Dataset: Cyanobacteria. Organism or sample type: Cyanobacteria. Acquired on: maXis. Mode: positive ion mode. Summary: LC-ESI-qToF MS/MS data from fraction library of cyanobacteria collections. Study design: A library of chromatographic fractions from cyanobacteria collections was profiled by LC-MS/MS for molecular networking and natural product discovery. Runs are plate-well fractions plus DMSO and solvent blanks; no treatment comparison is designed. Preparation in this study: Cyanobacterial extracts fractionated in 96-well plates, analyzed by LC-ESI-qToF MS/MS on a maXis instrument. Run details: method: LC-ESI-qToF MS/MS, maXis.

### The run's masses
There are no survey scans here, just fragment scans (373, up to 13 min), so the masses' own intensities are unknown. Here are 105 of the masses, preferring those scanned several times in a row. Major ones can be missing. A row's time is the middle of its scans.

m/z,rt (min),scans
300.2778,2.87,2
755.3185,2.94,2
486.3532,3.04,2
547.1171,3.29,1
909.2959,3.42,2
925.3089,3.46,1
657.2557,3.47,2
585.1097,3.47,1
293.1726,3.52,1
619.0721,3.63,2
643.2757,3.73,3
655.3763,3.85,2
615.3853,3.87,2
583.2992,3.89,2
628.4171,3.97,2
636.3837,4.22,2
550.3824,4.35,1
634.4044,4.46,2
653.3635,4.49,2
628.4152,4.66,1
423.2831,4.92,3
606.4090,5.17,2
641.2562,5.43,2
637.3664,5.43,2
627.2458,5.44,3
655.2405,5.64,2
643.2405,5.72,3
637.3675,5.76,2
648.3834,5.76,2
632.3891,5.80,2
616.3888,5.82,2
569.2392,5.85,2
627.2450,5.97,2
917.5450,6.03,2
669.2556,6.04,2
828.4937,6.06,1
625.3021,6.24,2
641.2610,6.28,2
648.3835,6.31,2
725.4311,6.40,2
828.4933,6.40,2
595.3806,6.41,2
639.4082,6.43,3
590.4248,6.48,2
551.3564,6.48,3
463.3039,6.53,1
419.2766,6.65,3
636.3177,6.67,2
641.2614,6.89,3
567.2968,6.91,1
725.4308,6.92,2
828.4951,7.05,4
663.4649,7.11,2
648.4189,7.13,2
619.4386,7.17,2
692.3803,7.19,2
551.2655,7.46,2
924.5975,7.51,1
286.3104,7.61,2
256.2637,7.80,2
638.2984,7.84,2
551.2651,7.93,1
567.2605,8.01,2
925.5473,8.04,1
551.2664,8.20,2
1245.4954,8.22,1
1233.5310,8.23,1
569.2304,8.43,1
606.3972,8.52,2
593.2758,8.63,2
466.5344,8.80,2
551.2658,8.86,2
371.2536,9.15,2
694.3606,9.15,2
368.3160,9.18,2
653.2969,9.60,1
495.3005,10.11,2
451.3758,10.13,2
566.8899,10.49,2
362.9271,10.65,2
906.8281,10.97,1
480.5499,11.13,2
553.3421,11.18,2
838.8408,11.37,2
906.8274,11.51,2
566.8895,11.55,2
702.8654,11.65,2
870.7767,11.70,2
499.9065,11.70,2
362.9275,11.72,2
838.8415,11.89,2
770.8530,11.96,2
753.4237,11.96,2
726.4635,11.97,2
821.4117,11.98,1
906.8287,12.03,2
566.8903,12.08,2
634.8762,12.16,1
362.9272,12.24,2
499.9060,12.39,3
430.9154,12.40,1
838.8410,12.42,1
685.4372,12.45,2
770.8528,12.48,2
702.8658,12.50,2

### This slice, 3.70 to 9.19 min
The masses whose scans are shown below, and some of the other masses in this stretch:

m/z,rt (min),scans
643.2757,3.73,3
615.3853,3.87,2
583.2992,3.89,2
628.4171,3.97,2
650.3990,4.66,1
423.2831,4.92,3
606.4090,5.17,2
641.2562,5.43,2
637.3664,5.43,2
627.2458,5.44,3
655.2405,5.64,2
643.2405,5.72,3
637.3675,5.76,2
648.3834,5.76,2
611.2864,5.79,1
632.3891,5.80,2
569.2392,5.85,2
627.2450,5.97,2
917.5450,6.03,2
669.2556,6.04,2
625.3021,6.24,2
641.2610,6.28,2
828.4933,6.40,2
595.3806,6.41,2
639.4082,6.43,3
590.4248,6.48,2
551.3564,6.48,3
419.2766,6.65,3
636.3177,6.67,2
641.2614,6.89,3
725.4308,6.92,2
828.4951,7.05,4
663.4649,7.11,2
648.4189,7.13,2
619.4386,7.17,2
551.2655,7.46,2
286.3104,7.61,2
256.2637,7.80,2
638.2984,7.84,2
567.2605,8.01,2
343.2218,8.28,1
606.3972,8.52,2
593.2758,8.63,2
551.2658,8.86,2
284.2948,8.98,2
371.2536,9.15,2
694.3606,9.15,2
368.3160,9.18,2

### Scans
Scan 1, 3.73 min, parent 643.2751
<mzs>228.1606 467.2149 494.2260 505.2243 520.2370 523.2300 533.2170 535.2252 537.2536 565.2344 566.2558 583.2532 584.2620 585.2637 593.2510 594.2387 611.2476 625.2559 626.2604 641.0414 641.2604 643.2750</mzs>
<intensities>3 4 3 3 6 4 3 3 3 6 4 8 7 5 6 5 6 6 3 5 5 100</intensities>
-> Ion formula probably C32H44NaO12+.

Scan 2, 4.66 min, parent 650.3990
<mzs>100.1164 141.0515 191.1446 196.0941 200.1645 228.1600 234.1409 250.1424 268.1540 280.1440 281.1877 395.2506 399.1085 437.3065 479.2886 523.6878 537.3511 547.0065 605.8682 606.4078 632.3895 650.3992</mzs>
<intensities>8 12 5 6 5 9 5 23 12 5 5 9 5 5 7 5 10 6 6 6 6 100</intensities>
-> Ion formula probably C32H57N3NaO9+. Another ion of the same compound would help confirm this.

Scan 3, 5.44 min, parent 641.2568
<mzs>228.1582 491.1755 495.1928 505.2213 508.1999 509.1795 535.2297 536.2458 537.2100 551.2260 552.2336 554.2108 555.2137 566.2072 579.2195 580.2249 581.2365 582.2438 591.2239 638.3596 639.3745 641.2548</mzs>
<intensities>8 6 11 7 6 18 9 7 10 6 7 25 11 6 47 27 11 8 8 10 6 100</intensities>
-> Ion formula probably C32H42NaO12+.

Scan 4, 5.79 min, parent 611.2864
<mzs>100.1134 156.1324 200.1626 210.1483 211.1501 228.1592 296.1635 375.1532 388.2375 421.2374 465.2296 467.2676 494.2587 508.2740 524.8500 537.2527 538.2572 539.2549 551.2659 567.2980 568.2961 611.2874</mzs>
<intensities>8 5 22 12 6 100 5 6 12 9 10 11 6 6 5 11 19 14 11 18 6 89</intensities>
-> Ion formula probably C35H39N4O6+.

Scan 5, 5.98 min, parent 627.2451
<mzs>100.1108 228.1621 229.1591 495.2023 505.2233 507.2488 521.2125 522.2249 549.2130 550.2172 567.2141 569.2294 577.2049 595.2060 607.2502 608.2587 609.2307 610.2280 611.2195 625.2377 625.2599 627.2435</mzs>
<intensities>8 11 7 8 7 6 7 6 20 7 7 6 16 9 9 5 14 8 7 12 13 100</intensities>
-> Ion formula probably C34H35N4O8+.
Ranked candidates for C34H34N4O8 [M+H]+:
- C=CC1=C(C)C(C=c2[nH]c(=C3c4[nH]c(-c5[nH]c(C=O)c(C)c5CCO)c(C)c4C(=O)C3C(=O)OC)c(CCC(=O)O)c2C)=NC1=O, p=0.21
- none of these, p=0.79

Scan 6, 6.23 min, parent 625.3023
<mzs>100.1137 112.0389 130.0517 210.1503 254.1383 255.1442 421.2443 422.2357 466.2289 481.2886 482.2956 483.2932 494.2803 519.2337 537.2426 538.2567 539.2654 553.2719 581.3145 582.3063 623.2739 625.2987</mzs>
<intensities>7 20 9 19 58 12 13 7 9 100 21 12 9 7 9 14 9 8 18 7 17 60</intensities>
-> Ion C36H41N4O6+, likely [M+H]+ of C36H40N4O6; structure open. Likely class: Tetrapyrroles and derivatives. A better scan would help confirm this.

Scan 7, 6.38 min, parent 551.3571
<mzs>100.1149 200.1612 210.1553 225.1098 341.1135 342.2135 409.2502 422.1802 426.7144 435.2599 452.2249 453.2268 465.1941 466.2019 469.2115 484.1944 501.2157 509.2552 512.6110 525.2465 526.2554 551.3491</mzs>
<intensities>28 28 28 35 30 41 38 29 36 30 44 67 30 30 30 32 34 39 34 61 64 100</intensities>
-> Ion formula probably C29H52NaO8+. Another ion of the same compound would help confirm this. Much of the strong signal is not assigned to this ion.

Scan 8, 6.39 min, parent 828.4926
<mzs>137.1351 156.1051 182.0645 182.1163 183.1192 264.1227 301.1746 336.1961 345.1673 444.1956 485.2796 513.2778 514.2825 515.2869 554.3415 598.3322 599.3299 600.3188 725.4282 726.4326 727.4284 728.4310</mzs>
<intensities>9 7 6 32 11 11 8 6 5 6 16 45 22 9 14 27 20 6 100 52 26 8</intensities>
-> Ion C44H70N5O8S+, likely [M+H]+ of C44H69N5O8S; structure open.

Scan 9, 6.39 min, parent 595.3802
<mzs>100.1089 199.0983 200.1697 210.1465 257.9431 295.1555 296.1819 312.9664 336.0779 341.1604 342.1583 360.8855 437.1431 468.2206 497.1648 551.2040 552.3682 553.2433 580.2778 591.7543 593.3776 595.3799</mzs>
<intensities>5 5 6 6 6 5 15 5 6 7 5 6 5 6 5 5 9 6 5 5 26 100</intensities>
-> Ion formula probably C31H56NaO9+. Another ion of the same compound would help confirm this.

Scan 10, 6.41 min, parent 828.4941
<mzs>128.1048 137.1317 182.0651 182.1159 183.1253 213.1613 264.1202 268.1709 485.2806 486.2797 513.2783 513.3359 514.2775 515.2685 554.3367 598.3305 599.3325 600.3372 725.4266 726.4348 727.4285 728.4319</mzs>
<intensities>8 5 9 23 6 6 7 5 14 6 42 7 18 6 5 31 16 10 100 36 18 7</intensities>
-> Ion C44H70N5O8S+, likely [M+H]+ of C44H69N5O8S; structure open.

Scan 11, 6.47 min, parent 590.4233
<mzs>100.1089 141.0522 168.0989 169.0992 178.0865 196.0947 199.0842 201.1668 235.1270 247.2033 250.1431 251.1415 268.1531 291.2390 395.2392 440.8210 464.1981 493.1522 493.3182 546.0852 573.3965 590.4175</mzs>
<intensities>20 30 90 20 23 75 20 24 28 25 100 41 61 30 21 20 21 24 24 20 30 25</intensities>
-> Ion formula probably C31H60NO9+. A better scan would help confirm this.

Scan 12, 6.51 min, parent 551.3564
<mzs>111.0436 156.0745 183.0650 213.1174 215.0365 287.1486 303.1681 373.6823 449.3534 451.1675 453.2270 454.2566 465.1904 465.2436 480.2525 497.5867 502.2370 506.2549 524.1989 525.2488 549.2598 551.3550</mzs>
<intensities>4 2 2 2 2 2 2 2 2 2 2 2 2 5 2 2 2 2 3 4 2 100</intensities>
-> Ion formula probably C29H52NaO8+. Another ion of the same compound would help confirm this.

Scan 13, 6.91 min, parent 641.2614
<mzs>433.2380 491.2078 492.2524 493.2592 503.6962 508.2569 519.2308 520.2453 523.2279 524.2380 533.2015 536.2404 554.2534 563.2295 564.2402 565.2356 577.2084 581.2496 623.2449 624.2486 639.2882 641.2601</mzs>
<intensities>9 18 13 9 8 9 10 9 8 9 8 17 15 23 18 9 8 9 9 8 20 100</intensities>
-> Ion formula probably C35H37N4O8+.

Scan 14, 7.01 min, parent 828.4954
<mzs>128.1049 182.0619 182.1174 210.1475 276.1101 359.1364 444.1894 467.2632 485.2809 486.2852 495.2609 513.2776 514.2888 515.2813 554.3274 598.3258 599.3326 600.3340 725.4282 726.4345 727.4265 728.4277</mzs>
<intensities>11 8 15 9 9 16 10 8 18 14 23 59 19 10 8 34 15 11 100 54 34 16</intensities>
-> Ion C44H70N5O8S+, likely [M+H]+ of C44H69N5O8S; structure open.

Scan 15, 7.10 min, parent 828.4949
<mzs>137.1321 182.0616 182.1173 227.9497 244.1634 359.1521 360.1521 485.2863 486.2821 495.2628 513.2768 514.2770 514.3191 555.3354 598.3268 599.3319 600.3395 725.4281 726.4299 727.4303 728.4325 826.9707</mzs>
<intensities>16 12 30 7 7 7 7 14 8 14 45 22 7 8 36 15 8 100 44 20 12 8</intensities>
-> Ion C44H70N5O8S+, likely [M+H]+ of C44H69N5O8S; structure open.

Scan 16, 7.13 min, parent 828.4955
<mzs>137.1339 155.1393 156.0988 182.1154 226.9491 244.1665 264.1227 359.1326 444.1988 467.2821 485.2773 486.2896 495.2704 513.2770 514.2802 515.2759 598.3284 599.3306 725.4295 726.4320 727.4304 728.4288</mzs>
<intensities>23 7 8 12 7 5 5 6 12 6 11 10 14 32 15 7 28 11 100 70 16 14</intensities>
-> Ion formula probably C44H70N5O8S+.
Ranked candidates for C44H69N5O8S [M+H]+:
- Apratoxin S9, CCC(C)C1C(=O)N2CCCC2C(=O)OC(C(C)(C)C)CC(C)CC(O)C(C)C2=NC(CCC(=O)NC(Cc3ccc(OC)cc3)C(=O)N(C)C(C)C(=O)N1C)CS2, p=0.07
- Apratoxin F, CCC(C)C1C(=O)N(C)C(C)C(=O)OC(C(C)(C)C)CC(C)CC(O)C(C)C2=NC(C=C(C)C(=O)NC(Cc3ccc(OC)cc3)C(=O)N(C)C(C)C(=O)N1C)CS2, p=0.04
- none of these, p=0.89

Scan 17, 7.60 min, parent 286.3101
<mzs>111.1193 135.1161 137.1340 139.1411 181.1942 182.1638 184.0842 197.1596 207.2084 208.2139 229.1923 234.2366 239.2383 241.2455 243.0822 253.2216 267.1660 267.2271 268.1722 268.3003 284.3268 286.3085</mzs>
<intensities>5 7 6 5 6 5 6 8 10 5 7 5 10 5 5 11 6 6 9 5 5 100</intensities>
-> Ion formula probably C18H40NO+. A better scan would help confirm this.

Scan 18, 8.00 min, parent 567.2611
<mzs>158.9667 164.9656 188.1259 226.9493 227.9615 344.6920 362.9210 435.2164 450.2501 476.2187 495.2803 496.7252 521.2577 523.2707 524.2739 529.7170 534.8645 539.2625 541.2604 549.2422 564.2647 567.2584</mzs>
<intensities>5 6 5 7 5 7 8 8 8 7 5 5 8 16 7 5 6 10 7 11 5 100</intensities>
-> Composition C33H35N4O5+; not identified further. A better scan would help confirm this.

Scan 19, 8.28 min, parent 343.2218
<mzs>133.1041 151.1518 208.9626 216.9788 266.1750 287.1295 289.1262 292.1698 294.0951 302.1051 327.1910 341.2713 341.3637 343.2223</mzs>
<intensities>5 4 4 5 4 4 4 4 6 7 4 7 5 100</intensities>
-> Ion formula probably C20H32NaO3+. Another ion of the same compound would help confirm this.

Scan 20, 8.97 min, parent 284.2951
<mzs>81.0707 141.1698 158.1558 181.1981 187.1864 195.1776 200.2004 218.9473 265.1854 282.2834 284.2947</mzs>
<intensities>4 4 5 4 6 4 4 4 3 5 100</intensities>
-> Ion formula probably C18H38NO+.

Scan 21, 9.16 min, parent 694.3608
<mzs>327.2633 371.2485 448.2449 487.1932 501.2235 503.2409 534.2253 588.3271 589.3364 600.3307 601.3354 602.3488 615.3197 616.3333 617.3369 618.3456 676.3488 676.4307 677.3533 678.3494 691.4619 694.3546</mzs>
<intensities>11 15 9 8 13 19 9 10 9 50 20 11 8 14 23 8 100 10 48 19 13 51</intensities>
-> Ion C40H48N5O6+, likely [M+H]+ of C40H47N5O6; structure open. A better scan would help confirm this.

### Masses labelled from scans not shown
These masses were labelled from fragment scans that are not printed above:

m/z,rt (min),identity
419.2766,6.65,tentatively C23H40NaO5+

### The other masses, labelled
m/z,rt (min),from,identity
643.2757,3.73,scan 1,tentatively C32H44NaO12+
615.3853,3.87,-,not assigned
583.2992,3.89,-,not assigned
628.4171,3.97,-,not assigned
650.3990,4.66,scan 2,tentatively C32H57N3NaO9+
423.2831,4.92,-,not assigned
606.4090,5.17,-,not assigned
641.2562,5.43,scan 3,tentatively C32H42NaO12+
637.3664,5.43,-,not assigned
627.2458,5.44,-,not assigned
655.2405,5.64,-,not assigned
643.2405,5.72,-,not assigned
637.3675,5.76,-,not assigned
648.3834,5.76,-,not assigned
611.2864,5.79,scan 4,tentatively C35H39N4O6+
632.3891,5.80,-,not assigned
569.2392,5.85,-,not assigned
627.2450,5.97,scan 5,tentatively C34H35N4O8+
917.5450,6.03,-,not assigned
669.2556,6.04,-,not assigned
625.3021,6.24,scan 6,probably C36H40N4O6 [M+H]+
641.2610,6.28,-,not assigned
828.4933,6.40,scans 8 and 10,probably C44H69N5O8S [M+H]+
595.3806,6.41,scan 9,tentatively C31H56NaO9+
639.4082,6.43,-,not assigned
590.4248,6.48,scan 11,tentatively C31H60NO9+
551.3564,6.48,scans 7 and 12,tentatively C29H52NaO8+ (the spectrum may be mixed)
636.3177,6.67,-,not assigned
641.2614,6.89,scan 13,tentatively C35H37N4O8+
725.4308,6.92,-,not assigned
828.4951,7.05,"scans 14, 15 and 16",probably C44H69N5O8S [M+H]+
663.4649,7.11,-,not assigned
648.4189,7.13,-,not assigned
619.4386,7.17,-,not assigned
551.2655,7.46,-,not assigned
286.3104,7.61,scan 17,tentatively C18H40NO+
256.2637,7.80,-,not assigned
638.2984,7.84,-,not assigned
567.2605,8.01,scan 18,probably C33H35N4O5+
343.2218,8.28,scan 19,tentatively C20H32NaO3+
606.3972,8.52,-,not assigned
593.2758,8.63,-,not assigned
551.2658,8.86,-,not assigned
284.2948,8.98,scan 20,tentatively C18H38NO+
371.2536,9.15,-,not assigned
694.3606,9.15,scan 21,probably C40H47N5O6 [M+H]+
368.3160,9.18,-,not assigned